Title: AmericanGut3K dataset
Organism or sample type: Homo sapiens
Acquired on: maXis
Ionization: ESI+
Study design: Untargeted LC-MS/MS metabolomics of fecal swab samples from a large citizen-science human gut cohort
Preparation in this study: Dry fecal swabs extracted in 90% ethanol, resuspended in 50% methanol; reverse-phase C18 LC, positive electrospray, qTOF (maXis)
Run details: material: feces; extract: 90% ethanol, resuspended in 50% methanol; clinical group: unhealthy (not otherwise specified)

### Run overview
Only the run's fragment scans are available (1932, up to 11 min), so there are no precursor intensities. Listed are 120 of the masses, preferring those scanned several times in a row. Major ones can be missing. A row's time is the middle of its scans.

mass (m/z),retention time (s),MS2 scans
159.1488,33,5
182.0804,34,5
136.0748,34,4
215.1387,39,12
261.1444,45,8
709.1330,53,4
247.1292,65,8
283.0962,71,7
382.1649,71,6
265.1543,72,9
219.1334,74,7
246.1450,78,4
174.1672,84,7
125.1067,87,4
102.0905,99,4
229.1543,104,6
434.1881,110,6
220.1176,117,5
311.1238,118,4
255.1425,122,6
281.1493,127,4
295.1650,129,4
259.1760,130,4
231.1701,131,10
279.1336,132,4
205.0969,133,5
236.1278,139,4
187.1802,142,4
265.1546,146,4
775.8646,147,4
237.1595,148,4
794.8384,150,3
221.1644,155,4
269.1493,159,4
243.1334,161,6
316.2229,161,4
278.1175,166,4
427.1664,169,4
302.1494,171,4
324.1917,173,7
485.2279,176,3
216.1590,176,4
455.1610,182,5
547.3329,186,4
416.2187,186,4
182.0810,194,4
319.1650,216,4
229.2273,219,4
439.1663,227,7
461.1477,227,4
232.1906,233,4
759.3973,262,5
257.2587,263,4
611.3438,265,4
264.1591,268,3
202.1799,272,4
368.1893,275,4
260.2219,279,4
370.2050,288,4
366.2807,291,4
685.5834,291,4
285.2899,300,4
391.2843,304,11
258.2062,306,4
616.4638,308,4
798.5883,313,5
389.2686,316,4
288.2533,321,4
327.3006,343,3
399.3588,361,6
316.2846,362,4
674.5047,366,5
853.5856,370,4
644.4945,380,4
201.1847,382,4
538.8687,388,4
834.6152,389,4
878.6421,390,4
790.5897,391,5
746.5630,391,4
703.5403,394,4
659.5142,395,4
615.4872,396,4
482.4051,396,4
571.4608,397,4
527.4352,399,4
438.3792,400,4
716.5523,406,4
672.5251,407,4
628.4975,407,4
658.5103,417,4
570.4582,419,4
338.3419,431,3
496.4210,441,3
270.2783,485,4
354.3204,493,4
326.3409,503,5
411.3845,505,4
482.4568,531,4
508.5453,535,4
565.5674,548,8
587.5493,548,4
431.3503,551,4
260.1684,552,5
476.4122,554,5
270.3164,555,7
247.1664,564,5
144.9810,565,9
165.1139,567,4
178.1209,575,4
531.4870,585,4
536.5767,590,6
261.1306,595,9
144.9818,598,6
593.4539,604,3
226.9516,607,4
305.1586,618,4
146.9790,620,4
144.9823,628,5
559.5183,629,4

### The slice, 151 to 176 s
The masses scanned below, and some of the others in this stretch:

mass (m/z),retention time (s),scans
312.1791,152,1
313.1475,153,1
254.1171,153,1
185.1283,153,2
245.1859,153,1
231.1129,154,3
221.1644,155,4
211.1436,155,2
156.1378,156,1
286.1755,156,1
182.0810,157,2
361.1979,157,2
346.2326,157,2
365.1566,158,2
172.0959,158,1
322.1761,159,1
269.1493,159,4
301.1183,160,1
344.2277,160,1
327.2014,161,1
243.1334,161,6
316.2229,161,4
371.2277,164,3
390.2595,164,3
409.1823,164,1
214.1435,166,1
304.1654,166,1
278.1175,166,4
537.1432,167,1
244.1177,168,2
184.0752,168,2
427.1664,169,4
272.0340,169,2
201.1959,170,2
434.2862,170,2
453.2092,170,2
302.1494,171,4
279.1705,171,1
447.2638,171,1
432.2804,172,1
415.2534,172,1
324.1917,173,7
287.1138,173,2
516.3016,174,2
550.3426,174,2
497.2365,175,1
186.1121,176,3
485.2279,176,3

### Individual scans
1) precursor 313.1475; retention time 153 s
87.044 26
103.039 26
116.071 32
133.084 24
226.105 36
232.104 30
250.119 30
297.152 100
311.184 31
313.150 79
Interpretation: Losses from the precursor: C6H12O6 to 133.084. Low-mass fragments fit 116.071 C5H10NO2+, 103.039 C4H7O3+, 87.044 C4H7O2+.

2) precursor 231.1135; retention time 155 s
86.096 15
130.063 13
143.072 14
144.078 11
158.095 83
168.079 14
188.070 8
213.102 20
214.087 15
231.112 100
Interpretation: Likely Tetrahydroharman-3-carboxylic acid, CC1NC(C(=O)O)Cc2c1[nH]c1ccccc21 (C13H14N2O2, [M+H]+). (p = 0.80). Likely class: Harmala alkaloids. A better scan would help confirm this.
Peak formulas, by exact mass: 231.112 precursor; 214.087 C13H12NO2+ (loss of NH3); 213.102 C13H13N2O+ (loss of H2O); 188.070 C11H10NO2+ (loss of C2H5N); 158.095 C11H12N+ (loss of C2H3NO2); 143.072 C10H9N+•
Candidates for C13H14N2O2 [M+H]+, with the chance of each: Tetrahydroharman-3-carboxylic acid, CC1NC(C(=O)O)Cc2c1[nH]c1ccccc21 (80%); not listed (20%)

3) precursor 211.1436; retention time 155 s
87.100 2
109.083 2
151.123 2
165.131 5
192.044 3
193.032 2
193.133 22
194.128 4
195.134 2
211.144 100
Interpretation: Ion formula C11H19N2O2+; adduct and structure open. (p = 0.94).
Peak formulas, by exact mass: 211.144 precursor; 193.133 C11H17N2O+ (loss of H2O); 151.123 C9H15N2+ (loss of C2H4O2)

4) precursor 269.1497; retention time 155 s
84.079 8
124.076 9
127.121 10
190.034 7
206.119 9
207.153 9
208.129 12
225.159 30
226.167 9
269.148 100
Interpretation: Tentative composition C13H21N2O4+. A better scan would help confirm this.

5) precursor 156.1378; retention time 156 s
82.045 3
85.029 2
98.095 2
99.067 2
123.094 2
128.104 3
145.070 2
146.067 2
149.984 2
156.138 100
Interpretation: Tentative composition C9H18NO+.

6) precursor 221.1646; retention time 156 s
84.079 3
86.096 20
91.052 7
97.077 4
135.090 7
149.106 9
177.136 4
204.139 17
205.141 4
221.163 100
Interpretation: Likely formula C13H20N2O ([M+H]+, ion C13H21N2O+).

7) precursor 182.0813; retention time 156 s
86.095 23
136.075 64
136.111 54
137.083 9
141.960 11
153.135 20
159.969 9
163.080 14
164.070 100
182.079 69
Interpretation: Losses from the precursor: H2O to 164.070, CH2O2 to 136.075.

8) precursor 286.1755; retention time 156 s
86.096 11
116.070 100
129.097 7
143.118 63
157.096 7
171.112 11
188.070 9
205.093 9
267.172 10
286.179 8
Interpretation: Likely formula C13H23N3O4 ([M+H]+, ion C13H24N3O4+). (p = 0.93). Likely class: Carboxylic acids and derivatives.
Peak formulas, by exact mass: 171.112 C8H15N2O2+; 157.096 C7H13N2O2+; 143.118 C7H15N2O+; 116.070 C5H10NO2+; 86.096 C5H12N+
Candidates for C13H23N3O4 [M+H]+, with the chance of each: Gly-Leu-Pro, CC(C)CC(NC(=O)CN)C(=O)N1CCCC1C(=O)O (26%); Gly-Ile-Pro, CCC(C)C(NC(=O)CN)C(=O)N1CCCC1C(=O)O (11%); CC(C)CC(N)C(=O)NCC(=O)N1CCCC1C(=O)O (5%); not listed (58%)

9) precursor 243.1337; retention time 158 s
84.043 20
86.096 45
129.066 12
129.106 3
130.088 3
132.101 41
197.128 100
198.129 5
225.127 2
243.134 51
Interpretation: Ion formula C11H19N2O4+; adduct and structure open. (p = 1.00). Likely class: Carboxylic acids and derivatives.
Peak formulas, by exact mass: 243.134 precursor; 197.128 C10H17N2O2+ (loss of CH2O2); 132.101 C6H14NO2+; 129.066 C5H9N2O2+; 86.096 C5H12N+; 84.043 C4H6NO+

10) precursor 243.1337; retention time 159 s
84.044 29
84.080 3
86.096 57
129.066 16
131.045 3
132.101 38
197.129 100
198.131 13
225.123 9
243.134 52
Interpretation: Ion formula C11H19N2O4+; adduct and structure open. (p = 1.00). Likely class: Carboxylic acids and derivatives.
Peak formulas, by exact mass: 243.134 precursor; 225.123 C11H17N2O3+ (loss of H2O); 197.129 C10H17N2O2+ (loss of CH2O2); 132.101 C6H14NO2+; 129.066 C5H9N2O2+; 86.096 C5H12N+; 84.044 C4H6NO+

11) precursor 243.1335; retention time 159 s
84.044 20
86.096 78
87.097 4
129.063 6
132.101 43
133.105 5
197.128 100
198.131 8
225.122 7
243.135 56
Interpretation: Losses from the precursor: CH2O2 to 197.128. Tentative formulas, best first: C11H19N2O4+, score 0.95. If right, neutral C11H18N2O4, [M+H]+. Assuming C11H19N2O4+: fragment formulas: 225.122 C11H17N2O3+, 197.128 C10H17N2O2+, 132.101 C6H14NO2+, 86.096 C5H12N+, 84.044 C4H6NO+. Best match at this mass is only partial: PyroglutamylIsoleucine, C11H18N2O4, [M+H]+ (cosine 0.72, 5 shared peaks).

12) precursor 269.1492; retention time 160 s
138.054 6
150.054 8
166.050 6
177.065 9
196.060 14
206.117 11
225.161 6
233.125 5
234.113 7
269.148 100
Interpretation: Elutes with scan 8, and together they fit one molecule, C13H23N3O4, as [M+H]+ there and [M+H-NH3]+ here. That would make the ion C13H21N2O4+.

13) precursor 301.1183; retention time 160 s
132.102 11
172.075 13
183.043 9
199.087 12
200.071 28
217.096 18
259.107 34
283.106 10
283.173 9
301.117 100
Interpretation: Likely formula C16H16N2O4 ([M+H]+, ion C16H17N2O4+). (p = 0.91).
Peak formulas, by exact mass: 301.117 precursor; 283.106 C16H15N2O3+ (loss of H2O); 259.107 C14H15N2O3+ (loss of C2H2O); 217.096 C12H13N2O2+ (loss of C4H4O2); 200.071 C12H10NO2+; 199.087 C12H11N2O+; 183.043 C12H7O2+; 172.075 C11H10NO+
Candidates for C16H16N2O4 [M+H]+, with the chance of each: CC(=O)Nc1ccc(O)c(-c2cc(NC(C)=O)ccc2O)c1 (50%); CC(=O)Nc1cc(-c2ccc(O)c(NC(C)=O)c2)ccc1O (10%); CC(=O)c1ccc(O)c(-c2cc(C(C)=O)c(N)c(N)c2O)c1 (4%); not listed (36%)

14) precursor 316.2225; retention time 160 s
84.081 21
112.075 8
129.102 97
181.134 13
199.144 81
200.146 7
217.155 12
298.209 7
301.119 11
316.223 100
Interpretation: Likely formula C15H29N3O4 ([M+H]+, ion C15H30N3O4+). (p = 0.94).
Peak formulas, by exact mass: 316.223 precursor; 217.155 C10H21N2O3+ (loss of C5H9NO); 199.144 C10H19N2O2+; 129.102 C6H13N2O+; 112.075 C6H10NO+; 84.081 C5H10N+
Candidates for C15H29N3O4 [M+H]+, with the chance of each: CCCC(=O)NC(CCCCN)C(=O)NC(C(=O)O)C(C)C (in silico) (11%); not listed (89%)

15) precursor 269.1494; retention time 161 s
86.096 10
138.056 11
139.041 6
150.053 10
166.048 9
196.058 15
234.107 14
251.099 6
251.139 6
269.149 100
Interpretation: Comes out with scan 8, and the two masses fit one molecule, C13H23N3O4, as [M+H]+ there and [M+H-NH3]+ here. That would make the ion C13H21N2O4+.

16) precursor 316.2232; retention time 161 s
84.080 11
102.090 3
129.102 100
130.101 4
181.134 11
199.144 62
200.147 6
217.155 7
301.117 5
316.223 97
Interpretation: Likely formula C15H29N3O4 ([M+H]+, ion C15H30N3O4+). (p = 0.96).
Peak formulas, by exact mass: 316.223 precursor; 217.155 C10H21N2O3+ (loss of C5H9NO); 199.144 C10H19N2O2+; 181.134 C10H17N2O+; 129.102 C6H13N2O+; 84.080 C5H10N+
Candidates for C15H29N3O4 [M+H]+, with the chance of each: CCCC(=O)NC(CCCCN)C(=O)NC(C(=O)O)C(C)C (in silico) (11%); not listed (89%)

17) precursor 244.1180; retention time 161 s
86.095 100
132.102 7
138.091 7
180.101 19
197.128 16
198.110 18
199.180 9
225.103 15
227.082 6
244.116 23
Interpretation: Tentative composition C11H18NO5+. (p = 0.59).
Peak formulas, by exact mass: 244.116 precursor; 180.101 C10H14NO2+ (loss of CH2O2 + H2O); 138.091 C8H12NO+; 86.095 C5H12N+

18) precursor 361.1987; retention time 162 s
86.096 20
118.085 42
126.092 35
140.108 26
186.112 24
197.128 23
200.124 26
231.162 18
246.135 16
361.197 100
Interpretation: Low-mass fragments fit 126.092 C7H12NO+, 118.085 C5H12NO2+, 86.096 C5H12N+. Often a marker: 86.096 (leucine or isoleucine immonium); isomers are possible.

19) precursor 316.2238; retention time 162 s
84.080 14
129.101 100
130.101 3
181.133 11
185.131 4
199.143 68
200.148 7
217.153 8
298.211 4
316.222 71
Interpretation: Likely formula C15H29N3O4 ([M+H]+, ion C15H30N3O4+). (p = 0.94).
Peak formulas, by exact mass: 316.222 precursor; 217.153 C10H21N2O3+ (loss of C5H9NO); 199.143 C10H19N2O2+; 181.133 C10H17N2O+; 129.101 C6H13N2O+; 84.080 C5H10N+
Candidates for C15H29N3O4 [M+H]+, with the chance of each: CCCC(=O)NC(CCCCN)C(=O)NC(C(=O)O)C(C)C (in silico) (11%); not listed (89%)

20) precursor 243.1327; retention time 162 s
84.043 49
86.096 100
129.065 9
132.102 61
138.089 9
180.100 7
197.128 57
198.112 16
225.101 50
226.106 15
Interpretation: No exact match. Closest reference: Pyroglutamylvaline, CC(C)C(NC(=O)C1CCC(=O)N1)C(=O)O ([M+H]+ 229.1183), shifted by +14.0157 (+CH2). Ion C11H19N2O4+, neutral C11H18N2O4. The link is tentative.
Peak formulas, by exact mass: 197.128 C10H17N2O2+ (loss of CH2O2); 132.102 C6H14NO2+; 129.065 C5H9N2O2+; 86.096 C5H12N+; 84.043 C4H6NO+

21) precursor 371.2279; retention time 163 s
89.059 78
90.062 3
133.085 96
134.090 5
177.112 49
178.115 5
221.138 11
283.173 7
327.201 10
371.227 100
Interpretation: Ion formula C16H35O9+; adduct and structure open. (p = 0.99). Likely class: Organooxygen compounds.
Peak formulas, by exact mass: 371.227 precursor; 327.201 C14H31O8+ (loss of C2H4O); 283.173 C12H27O7+ (loss of C4H8O2); 221.138 C10H21O5+; 177.112 C8H17O4+; 133.085 C6H13O3+; 89.059 C4H9O2+

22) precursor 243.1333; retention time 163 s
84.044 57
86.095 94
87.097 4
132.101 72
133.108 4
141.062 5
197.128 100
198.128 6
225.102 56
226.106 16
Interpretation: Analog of Pyroglutamylvaline (CC(C)C(NC(=O)C1CCC(=O)N1)C(=O)O); mass difference +14.0157, +CH2. So [M+H]+ of C11H18N2O4. The formula is firmer than the structure.
Peak formulas, by exact mass: 197.128 C10H17N2O2+ (loss of CH2O2); 132.101 C6H14NO2+; 86.095 C5H12N+; 84.044 C4H6NO+

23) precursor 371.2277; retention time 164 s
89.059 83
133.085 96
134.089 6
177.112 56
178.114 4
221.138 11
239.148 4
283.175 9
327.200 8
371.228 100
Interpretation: Ion formula C16H35O9+; adduct and structure open. (p = 0.99). Likely class: Organooxygen compounds.
Peak formulas, by exact mass: 327.200 C14H31O8+ (loss of C2H4O); 283.175 C12H27O7+ (loss of C4H8O2); 221.138 C10H21O5+; 177.112 C8H17O4+; 133.085 C6H13O3+; 89.059 C4H9O2+

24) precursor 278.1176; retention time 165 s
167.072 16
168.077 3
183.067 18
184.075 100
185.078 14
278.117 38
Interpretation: Formula only (level 4): C18H15NO2, [M+H]+.
Peak formulas, by exact mass: 278.117 precursor; 184.075 C12H10NO+ (loss of C6H6O); 183.067 C12H9NO+•; 167.072 C12H9N+•

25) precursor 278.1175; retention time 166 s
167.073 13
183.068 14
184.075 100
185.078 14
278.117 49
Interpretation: Ion C18H16NO2+; neutral C18H15NO2, RDBE 12; structure open.
Peak formulas, by exact mass: 278.117 precursor; 184.075 C12H10NO+ (loss of C6H6O); 183.068 C12H9NO+•; 167.073 C12H9N+•

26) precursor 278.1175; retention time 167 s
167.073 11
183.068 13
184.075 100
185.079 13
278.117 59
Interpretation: Level 4: C18H15NO2 | [M+H]+.
Peak formulas, by exact mass: 278.117 precursor; 184.075 C12H10NO+ (loss of C6H6O); 183.068 C12H9NO+•; 167.073 C12H9N+•

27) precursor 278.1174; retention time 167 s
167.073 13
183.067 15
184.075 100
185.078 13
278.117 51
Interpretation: C18H16NO2+ fits the precursor's mass; [M+H]+ of C18H15NO2. Structure not assigned.
Peak formulas, by exact mass: 278.117 precursor; 184.075 C12H10NO+ (loss of C6H6O); 183.067 C12H9NO+•; 167.073 C12H9N+•

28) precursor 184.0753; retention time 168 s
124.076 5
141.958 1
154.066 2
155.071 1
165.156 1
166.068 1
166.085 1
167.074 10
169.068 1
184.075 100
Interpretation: Ion formula C12H10NO+; adduct and structure open. A better scan would help confirm this.

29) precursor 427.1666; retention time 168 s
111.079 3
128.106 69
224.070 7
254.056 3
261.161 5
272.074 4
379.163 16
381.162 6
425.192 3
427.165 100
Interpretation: Likely formula C17H31ClN2O6S ([M+H]+, ion C17H32ClN2O6S+). (p = 0.73).
Peak formulas, by exact mass: 427.165 precursor; 381.162 C16H30ClN2O4S+ (loss of CH2O2); 379.163 C16H28ClN2O6+ (loss of CH4S); 128.106 C7H14NO+
Candidates for C17H31ClN2O6S [M+H]+, with the chance of each: CSC1OC(C(NC(=O)C2CCC(CO)CCN2)C(C)Cl)C(O)C(O)C1O (14%); CSC1OC(C(NC(=O)C2CC(CCO)CCN2)C(C)Cl)C(O)C(O)C1O (in silico) (4%); CSC1OC(C(NC(=O)C2CC(CCCO)CN2)C(C)Cl)C(O)C(O)C1O (in silico) (4%); not listed (78%)

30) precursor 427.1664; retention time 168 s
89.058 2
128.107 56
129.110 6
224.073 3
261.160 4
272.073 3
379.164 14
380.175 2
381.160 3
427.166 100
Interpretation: Likely formula C17H31ClN2O6S ([M+H]+, ion C17H32ClN2O6S+). (p = 0.74).
Peak formulas, by exact mass: 427.166 precursor; 381.160 C16H30ClN2O4S+ (loss of CH2O2); 379.164 C16H28ClN2O6+ (loss of CH4S); 224.073 C11H14NO2S+; 128.107 C7H14NO+
Candidates for C17H31ClN2O6S [M+H]+, with the chance of each: CSC1OC(C(NC(=O)C2CCC(CO)CCN2)C(C)Cl)C(O)C(O)C1O (14%); CSC1OC(C(NC(=O)C2CC(CCO)CCN2)C(C)Cl)C(O)C(O)C1O (in silico) (4%); CSC1OC(C(NC(=O)C2CC(CCCO)CN2)C(C)Cl)C(O)C(O)C1O (in silico) (4%); not listed (78%)

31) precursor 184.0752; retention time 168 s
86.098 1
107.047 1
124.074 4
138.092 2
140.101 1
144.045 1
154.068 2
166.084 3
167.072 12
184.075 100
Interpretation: Likely formula C12H9NO ([M+H]+, ion C12H10NO+). (p = 0.76).
Peak formulas, by exact mass: 184.075 precursor; 167.072 C12H9N+•; 144.045 C9H6NO+ (loss of C3H4)
Candidates for C12H9NO [M+H]+, with the chance of each: Phenoxazine, c1ccc2c(c1)Nc1ccccc1O2 (36%); OC1C=Cc2cccc3cncc1c23 (in silico) (3%); not listed (61%)

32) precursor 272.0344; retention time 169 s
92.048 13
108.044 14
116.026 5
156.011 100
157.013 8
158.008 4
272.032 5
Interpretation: Tentative formulas, best first: C7H15NO6PS+, score 0.62. If right, neutral C7H14NO6PS, [M+H]+. Assuming C7H15NO6PS+: fragment formulas: 156.011 C6H6NO2S+, 108.044 C6H6NO+, 92.048 C6H6N+.

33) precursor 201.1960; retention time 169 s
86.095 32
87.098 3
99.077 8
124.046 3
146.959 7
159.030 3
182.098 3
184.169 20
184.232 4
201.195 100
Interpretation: Likely formula C11H24N2O ([M+H]+, ion C11H25N2O+). A better scan would help confirm this. (p = 0.88).
Peak formulas, by exact mass: 201.195 precursor; 184.169 C11H22NO+ (loss of NH3); 86.095 C5H12N+

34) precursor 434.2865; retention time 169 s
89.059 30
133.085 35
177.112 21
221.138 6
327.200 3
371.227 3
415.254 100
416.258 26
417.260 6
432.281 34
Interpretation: [M+NH4]+ of C18H38O10; best candidate, uncertain: Nonaethylene glycol, OCCOCCOCCOCCOCCOCCOCCOCCOCCO. The selected precursor is its M+2 isotope peak. (p = 0.68)

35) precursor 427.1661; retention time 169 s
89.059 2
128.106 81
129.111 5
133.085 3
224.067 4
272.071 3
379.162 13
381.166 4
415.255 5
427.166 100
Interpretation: Likely formula C17H31ClN2O6S ([M+H]+, ion C17H32ClN2O6S+). (p = 0.74).
Peak formulas, by exact mass: 427.166 precursor; 379.162 C16H28ClN2O6+ (loss of CH4S); 224.067 C8H15ClNO4+; 128.106 C7H14NO+
Candidates for C17H31ClN2O6S [M+H]+, with the chance of each: CSC1OC(C(NC(=O)C2CCC(CO)CCN2)C(C)Cl)C(O)C(O)C1O (14%); CSC1OC(C(NC(=O)C2CC(CCO)CCN2)C(C)Cl)C(O)C(O)C1O (in silico) (4%); CSC1OC(C(NC(=O)C2CC(CCCO)CN2)C(C)Cl)C(O)C(O)C1O (in silico) (4%); not listed (78%)

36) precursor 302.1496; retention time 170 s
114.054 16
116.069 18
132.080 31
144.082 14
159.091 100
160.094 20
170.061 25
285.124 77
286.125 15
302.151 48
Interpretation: C16H19N3O3, [M+H]+: trp-pro or an isomer (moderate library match). c1cccc2c(CC(N)C(=O)N3CCCC3C(=O)O)c[nH]c12. Compound class: Carboxylic acids and derivatives.
Peak formulas, by exact mass: 302.151 precursor; 285.124 C16H17N2O3+ (loss of NH3); 159.091 C10H11N2+; 132.080 C9H10N+

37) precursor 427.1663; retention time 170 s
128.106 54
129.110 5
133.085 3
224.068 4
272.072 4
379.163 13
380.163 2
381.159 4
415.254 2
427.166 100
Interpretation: Likely formula C17H31ClN2O6S ([M+H]+, ion C17H32ClN2O6S+). (p = 0.75).
Peak formulas, by exact mass: 427.166 precursor; 381.159 C16H30ClN2O4S+ (loss of CH2O2); 379.163 C16H28ClN2O6+ (loss of CH4S); 272.072 C9H19ClNO4S+; 224.068 C8H15ClNO4+; 133.085 C6H13O3+; 128.106 C7H14NO+
Candidates for C17H31ClN2O6S [M+H]+, with the chance of each: CSC1OC(C(NC(=O)C2CCC(CO)CCN2)C(C)Cl)C(O)C(O)C1O (14%); CSC1OC(C(NC(=O)C2CC(CCO)CCN2)C(C)Cl)C(O)C(O)C1O (in silico) (4%); CSC1OC(C(NC(=O)C2CC(CCCO)CN2)C(C)Cl)C(O)C(O)C1O (in silico) (4%); not listed (78%)

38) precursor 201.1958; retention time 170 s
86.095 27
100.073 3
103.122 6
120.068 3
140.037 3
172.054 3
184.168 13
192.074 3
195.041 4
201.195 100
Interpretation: Likely formula C11H24N2O ([M+H]+, ion C11H25N2O+). (p = 0.94).
Peak formulas, by exact mass: 201.195 precursor; 184.168 C11H22NO+ (loss of NH3); 103.122 C5H15N2+ (loss of C6H10O); 86.095 C5H12N+

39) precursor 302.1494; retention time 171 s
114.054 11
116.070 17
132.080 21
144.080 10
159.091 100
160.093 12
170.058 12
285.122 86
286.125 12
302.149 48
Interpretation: C16H19N3O3, [M+H]+: trp-pro or an isomer (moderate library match). NC(Cc1c[nH]c2ccccc12)C(=O)N1CCCC1C(=O)O.
Peak formulas, by exact mass: 302.149 precursor; 285.122 C16H17N2O3+ (loss of NH3); 159.091 C10H11N2+; 144.080 C10H10N+; 132.080 C9H10N+

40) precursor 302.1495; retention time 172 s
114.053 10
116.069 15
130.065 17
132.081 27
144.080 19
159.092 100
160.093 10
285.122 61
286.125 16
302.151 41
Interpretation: [M+H]+ of C16H19N3O3; probably trp-pro, NC(Cc1c[nH]c2ccccc12)C(=O)N1CCCC1C(=O)O or a near isomer. (p = 0.89). Likely class: Carboxylic acids and derivatives.
Peak formulas, by exact mass: 302.151 precursor; 285.122 C16H17N2O3+ (loss of NH3); 159.092 C10H11N2+; 144.080 C10H10N+; 132.081 C9H10N+; 130.065 C9H8N+; 116.069 C5H10NO2+

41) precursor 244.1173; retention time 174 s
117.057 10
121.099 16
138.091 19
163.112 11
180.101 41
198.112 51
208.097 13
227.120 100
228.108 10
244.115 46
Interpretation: Tentative composition C11H18NO5+.

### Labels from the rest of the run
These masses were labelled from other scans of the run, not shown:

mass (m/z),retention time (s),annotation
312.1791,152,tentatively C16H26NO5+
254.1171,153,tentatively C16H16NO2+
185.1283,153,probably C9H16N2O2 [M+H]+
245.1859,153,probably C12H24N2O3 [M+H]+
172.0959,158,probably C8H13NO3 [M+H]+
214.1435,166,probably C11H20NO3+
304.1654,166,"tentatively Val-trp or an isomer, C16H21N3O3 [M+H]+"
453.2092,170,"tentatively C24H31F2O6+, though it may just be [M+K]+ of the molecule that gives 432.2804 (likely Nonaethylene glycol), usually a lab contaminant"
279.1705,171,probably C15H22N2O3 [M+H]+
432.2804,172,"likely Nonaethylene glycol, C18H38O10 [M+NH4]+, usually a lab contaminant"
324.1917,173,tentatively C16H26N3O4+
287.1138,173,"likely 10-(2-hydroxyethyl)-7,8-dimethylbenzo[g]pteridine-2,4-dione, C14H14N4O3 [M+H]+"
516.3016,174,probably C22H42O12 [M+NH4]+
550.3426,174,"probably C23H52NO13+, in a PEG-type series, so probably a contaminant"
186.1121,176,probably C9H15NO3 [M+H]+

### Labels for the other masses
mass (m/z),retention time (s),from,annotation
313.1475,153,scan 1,unknown
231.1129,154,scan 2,"likely Tetrahydroharman-3-carboxylic acid, C13H14N2O2 [M+H]+"
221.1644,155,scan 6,probably C13H20N2O [M+H]+
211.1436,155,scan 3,C11H19N2O2+
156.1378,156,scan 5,tentatively C9H18NO+
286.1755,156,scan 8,probably C13H23N3O4 [M+H]+
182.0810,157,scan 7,unknown
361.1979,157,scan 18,unknown
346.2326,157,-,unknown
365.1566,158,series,"probably an ethoxylated polymer, one of a series with steps of C2H4O"
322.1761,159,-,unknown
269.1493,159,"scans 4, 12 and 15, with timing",probably [M+H-NH3]+ of the molecule that gives 286.1755 (C13H23N3O4)
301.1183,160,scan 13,probably C16H16N2O4 [M+H]+
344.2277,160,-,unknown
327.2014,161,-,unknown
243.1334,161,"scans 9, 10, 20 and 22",probably C11H18N2O4 [M+H]+
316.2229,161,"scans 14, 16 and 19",probably C15H29N3O4 [M+H]+
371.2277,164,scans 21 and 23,C16H35O9+
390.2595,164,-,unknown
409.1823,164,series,"probably an ethoxylated polymer, one of a series with steps of C2H4O"
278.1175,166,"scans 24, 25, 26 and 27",probably C18H15NO2 [M+H]+
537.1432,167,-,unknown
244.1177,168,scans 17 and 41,tentatively C11H18NO5+
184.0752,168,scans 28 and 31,probably C12H9NO [M+H]+
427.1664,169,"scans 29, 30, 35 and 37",probably C17H31ClN2O6S [M+H]+
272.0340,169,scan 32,unknown
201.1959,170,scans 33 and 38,probably C11H24N2O [M+H]+
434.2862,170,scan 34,perhaps an isotope peak of C18H42NO10+
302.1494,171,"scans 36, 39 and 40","likely trp-pro or an isomer, C16H19N3O3 [M+H]+"
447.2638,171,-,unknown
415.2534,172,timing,"probably [M+H]+ of the molecule that gives 432.2804 (likely Nonaethylene glycol), usually a lab contaminant"
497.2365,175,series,"probably an ethoxylated polymer, one of a series with steps of C2H4O"
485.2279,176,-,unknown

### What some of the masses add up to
- At 156 s, 2 masses probably come from one molecule, C13H23N3O4: 286.1755 [M+H]+ and 269.1493 [M+H-NH3]+.
- At 172 s, 2 masses probably come from one molecule, likely Nonaethylene glycol (C18H38O10), usually a lab contaminant: 432.2804 [M+NH4]+ and 415.2534 [M+H]+.